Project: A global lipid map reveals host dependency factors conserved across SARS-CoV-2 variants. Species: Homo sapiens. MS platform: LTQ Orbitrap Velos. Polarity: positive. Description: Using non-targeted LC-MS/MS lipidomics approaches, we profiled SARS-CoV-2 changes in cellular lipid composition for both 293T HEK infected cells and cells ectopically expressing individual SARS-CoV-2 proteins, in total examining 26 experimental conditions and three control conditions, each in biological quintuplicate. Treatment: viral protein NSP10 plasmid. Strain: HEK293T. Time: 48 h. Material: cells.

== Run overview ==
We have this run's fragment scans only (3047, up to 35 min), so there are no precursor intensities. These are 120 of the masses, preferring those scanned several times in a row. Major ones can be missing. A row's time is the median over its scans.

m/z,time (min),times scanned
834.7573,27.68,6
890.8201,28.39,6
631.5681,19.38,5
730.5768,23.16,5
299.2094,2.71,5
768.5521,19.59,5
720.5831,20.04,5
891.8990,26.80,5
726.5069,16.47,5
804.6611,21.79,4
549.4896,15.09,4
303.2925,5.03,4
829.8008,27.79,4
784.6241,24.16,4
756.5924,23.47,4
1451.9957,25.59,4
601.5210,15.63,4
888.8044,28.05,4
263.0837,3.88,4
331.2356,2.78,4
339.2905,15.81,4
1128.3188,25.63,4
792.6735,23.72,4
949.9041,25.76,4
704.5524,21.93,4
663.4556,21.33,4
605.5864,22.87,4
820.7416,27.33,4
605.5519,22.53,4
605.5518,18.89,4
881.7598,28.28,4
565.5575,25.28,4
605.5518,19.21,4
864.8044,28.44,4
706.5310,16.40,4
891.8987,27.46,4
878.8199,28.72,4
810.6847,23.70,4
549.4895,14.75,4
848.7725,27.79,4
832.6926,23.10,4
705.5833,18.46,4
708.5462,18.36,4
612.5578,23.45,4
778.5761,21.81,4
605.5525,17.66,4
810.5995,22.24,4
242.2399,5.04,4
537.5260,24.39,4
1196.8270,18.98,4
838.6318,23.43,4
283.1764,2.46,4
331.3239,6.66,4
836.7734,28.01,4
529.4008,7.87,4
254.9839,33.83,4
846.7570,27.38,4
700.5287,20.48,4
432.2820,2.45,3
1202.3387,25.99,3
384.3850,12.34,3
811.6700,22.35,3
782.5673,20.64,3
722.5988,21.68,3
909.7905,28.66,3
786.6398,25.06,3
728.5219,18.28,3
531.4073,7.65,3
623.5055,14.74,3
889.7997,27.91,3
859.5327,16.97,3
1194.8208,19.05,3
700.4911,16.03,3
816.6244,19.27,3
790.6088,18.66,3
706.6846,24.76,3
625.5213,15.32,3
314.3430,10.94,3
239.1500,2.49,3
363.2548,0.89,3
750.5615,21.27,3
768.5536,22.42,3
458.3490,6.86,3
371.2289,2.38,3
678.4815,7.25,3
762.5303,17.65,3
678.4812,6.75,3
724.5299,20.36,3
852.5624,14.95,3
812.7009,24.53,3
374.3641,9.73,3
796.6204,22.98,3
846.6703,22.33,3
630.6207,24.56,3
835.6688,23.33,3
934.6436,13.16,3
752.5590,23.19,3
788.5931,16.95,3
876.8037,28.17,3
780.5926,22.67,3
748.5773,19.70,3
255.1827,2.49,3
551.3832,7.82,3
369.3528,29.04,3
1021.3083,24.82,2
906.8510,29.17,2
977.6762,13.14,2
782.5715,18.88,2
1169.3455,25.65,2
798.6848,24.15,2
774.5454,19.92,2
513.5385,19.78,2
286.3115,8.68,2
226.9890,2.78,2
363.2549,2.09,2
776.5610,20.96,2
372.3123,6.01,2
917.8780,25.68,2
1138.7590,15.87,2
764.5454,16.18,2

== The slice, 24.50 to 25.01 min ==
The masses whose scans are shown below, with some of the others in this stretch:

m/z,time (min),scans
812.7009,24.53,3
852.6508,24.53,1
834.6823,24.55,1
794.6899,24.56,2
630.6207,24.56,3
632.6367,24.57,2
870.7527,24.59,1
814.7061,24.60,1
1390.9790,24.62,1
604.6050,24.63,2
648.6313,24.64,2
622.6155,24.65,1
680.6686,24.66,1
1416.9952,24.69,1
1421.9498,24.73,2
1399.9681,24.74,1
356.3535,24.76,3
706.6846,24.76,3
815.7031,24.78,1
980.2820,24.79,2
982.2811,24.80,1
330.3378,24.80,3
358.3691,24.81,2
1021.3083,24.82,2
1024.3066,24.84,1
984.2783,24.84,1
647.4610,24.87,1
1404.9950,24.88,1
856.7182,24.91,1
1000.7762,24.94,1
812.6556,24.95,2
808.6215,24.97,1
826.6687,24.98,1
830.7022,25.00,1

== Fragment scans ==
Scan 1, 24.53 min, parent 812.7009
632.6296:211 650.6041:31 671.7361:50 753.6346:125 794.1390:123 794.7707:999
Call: Best ion formula, uncertain: C48H94NO8+. A better scan would help confirm this. Much of the strong signal is not assigned to this ion.

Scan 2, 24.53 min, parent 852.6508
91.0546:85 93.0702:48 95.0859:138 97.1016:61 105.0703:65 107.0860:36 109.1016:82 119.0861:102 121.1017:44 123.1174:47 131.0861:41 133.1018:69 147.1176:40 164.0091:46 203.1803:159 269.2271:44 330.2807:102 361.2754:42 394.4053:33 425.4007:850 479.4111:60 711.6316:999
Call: Level 3: PE 44:4 | C49H90NO8P | [M+H]+. Only the total of carbons and double bonds is known.
Annotated peaks: 711.6316 = C47H83O4+ (C2H8NO4P lost) | 479.4111 = C30H55O4+ | 425.4007 = C27H53O3+ | 361.2754 = C23H37O3+ | 330.2807 = C22H36NO+ | 269.2271 = C20H29+ | 203.1803 = C15H23+ | 133.1018 = C10H13+ | 131.0861 = C10H11+ | 123.1174 = C9H15+ | 121.1017 = C9H13+ | 119.0861 = C9H11+ | 109.1016 = C8H13+ | 105.0703 = C8H9+ | 97.1016 = C7H13+ | 95.0859 = C7H11+ | 93.0702 = C7H9+ | 91.0546 = C7H7+

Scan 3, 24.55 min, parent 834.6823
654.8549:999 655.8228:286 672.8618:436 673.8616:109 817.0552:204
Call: Composition C48H93NNaO8+; not identified further. Another ion of the same compound would help confirm this.

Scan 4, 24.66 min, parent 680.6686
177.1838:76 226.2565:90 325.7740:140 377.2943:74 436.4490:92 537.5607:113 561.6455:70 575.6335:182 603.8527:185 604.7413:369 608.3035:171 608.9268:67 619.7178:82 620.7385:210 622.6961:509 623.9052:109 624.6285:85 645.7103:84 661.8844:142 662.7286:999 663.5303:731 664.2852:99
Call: Likely inorganic or metal-containing ion. Confidence 0.65.

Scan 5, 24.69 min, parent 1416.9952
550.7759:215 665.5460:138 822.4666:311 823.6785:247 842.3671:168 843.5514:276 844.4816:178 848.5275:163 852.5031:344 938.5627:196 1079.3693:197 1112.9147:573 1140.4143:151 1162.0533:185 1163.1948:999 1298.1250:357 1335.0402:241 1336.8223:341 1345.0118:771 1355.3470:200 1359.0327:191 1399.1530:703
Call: Best ion formula, uncertain: C77H144NO17P2+.

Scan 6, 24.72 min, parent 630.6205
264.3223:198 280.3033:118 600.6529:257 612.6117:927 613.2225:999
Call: Likely inorganic or metal-containing ion. Confidence 0.80.

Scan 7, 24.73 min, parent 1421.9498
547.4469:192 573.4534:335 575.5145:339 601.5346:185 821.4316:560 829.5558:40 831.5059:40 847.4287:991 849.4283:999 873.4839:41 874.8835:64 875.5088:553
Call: Best ion formula, uncertain: C77H140NaO17P2+. Another ion of the same compound would help confirm this. Much of the strong signal is not assigned to this ion.

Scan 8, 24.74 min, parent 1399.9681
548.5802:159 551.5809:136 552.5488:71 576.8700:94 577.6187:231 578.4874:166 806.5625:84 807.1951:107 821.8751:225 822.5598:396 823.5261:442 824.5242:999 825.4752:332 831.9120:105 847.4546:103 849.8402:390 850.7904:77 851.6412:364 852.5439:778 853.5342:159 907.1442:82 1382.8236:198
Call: Best ion formula, uncertain: C77H141O17P2+. Another ion of the same compound would help confirm this. Much of the strong signal is not assigned to this ion.

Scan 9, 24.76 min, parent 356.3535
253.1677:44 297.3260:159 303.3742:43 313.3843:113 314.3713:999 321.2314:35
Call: Best ion formula, uncertain: C22H46NO2+. Much of the strong signal is not assigned to this ion.

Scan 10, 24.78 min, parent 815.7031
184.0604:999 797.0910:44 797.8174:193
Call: Best ion formula, uncertain: C47H96N2O6P+.

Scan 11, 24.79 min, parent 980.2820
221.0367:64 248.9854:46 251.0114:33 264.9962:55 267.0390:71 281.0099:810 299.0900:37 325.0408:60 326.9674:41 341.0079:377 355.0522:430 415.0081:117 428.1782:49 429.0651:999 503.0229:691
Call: Likely siloxane background ion. A better scan would help confirm this. Confidence 0.93.

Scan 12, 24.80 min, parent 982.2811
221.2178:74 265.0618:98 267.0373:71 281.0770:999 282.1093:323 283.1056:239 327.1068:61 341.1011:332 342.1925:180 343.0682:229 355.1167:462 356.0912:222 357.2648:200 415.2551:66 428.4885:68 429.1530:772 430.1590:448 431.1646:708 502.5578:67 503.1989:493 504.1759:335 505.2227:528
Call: Likely siloxane background ion. A better scan would help confirm this. Confidence 0.93.

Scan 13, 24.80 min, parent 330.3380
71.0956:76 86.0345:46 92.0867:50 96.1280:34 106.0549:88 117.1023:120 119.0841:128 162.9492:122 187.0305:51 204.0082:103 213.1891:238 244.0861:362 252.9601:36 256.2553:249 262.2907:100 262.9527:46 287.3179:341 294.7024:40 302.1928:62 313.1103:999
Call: Best ion formula, uncertain: C20H44NO2+. Much of the strong signal is not assigned to this ion.

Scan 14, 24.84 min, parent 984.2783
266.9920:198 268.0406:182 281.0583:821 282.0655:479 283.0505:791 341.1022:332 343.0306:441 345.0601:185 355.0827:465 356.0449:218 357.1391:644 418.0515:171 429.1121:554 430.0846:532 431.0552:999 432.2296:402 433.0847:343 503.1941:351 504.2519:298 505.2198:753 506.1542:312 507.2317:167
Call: Likely siloxane background ion. A better scan would help confirm this. Confidence 0.93.

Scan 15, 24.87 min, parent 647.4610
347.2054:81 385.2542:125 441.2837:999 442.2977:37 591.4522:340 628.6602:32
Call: Composition C42H64O3P+; not identified further. A better scan would help confirm this. Much of the strong signal is not assigned to this ion.

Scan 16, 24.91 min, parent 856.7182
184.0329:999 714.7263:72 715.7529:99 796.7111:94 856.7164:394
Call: Best ion formula, uncertain: C50H99NO7P+. A better scan would help confirm this. Much of the strong signal is not assigned to this ion.

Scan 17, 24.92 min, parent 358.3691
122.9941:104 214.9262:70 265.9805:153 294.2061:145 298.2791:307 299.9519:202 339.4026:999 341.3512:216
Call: Best ion formula, uncertain: C22H48NO2+.

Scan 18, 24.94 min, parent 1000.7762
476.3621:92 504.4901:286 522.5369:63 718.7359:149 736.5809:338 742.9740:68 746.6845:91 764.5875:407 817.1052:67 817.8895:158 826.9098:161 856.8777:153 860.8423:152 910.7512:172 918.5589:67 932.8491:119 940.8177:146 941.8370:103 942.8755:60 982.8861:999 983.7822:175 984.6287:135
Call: Best ion formula, uncertain: C60H107NO8P+. A better scan would help confirm this.

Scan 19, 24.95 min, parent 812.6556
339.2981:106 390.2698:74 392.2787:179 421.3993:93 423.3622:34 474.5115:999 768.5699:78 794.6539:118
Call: Composition C47H91NO7P+; not identified further. A better scan would help confirm this.

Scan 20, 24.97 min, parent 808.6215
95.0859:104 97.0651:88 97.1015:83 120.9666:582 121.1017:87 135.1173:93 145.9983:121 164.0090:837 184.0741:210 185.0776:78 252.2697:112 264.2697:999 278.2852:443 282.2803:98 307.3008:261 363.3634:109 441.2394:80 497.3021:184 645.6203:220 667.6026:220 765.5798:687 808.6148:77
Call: Best ion formula, uncertain: C45H88NNaO7P+. Another ion of the same compound would help confirm this. Confidence 0.86.
Annotated peaks: 808.6148 = C45H88NNaO7P+ (precursor) | 765.5798 = C43H83NaO7P+ (C2H5N lost) | 667.6026 = C43H80NaO3+ (C2H8NO4P lost) | 497.3021 = C25H47NaO6P+ | 441.2394 = C21H39NaO6P+ | 363.3634 = C25H47O+ | 307.3008 = C21H39O+ | 282.2803 = C18H36NO+ | 278.2852 = C19H36N+ | 264.2697 = C18H34N+ | 252.2697 = C17H34N+ | 164.0090 = C2H8NNaO4P+ | 145.9983 = C2H6NNaO3P+ | 135.1173 = C10H15+ | 121.1017 = C9H13+ | 97.1015 = C7H13+ | 97.0651 = C6H9O+ | 95.0859 = C7H11+

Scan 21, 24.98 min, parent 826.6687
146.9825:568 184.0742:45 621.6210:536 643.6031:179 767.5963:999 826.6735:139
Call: Ion C46H94NNaO7P+, likely [M+Na]+ of C46H94NO7P; structure open. Confidence 0.78. Class: Glycerophospholipids.
Annotated peaks: 826.6735 = C46H94NNaO7P+ (precursor) | 767.5963 = C43H85NaO7P+ (C3H9N lost) | 621.6210 = C41H81O3+ | 146.9825 = C2H5NaO4P+

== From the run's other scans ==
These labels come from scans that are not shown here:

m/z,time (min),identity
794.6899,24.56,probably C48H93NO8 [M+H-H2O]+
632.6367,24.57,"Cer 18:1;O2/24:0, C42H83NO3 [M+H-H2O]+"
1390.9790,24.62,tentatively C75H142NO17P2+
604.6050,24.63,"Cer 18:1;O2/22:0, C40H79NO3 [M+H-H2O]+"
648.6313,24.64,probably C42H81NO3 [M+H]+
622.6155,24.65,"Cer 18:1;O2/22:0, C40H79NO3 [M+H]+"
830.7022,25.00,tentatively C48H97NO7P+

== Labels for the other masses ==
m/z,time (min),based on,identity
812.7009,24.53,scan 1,tentatively C48H94NO8+ (the spectrum may be mixed)
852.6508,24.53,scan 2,"PE 44:4, C49H90NO8P [M+H]+"
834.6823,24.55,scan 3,probably C48H93NNaO8+
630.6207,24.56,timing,probably [M+H-H2O]+ of the molecule that gives 648.6313 (C42H81NO3)
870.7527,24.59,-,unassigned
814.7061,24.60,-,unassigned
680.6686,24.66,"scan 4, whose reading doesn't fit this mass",unassigned
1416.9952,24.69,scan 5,tentatively C77H144NO17P2+
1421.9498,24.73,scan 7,tentatively C77H140NaO17P2+ (the spectrum may be mixed)
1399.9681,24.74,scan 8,tentatively C77H141O17P2+ (the spectrum may be mixed)
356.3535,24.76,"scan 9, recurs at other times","tentatively C22H46NO2+ (the spectrum may be mixed) (perhaps background, or a peak's tail)"
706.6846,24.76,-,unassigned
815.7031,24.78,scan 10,tentatively C47H96N2O6P+
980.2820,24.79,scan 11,probably a siloxane background ion
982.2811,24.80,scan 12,probably a siloxane background ion
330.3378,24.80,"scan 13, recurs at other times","tentatively C20H44NO2+ (the spectrum may be mixed) (perhaps background, or a peak's tail)"
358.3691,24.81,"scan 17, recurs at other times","tentatively C22H48NO2+ (perhaps background, or a peak's tail)"
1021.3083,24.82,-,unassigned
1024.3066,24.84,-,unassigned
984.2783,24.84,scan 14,probably a siloxane background ion
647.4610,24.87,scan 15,probably C42H64O3P+ (the spectrum may be mixed)
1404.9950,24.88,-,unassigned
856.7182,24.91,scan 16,tentatively C50H99NO7P+ (the spectrum may be mixed)
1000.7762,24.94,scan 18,tentatively C60H107NO8P+
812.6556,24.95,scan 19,probably C47H91NO7P+
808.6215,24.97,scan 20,tentatively C45H88NNaO7P+
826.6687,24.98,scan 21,probably C46H94NO7P [M+Na]+

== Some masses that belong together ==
- At 24.64 min, 2 masses probably come from one molecule, C42H81NO3: 648.6313 [M+H]+ and 630.6207 [M+H-H2O]+.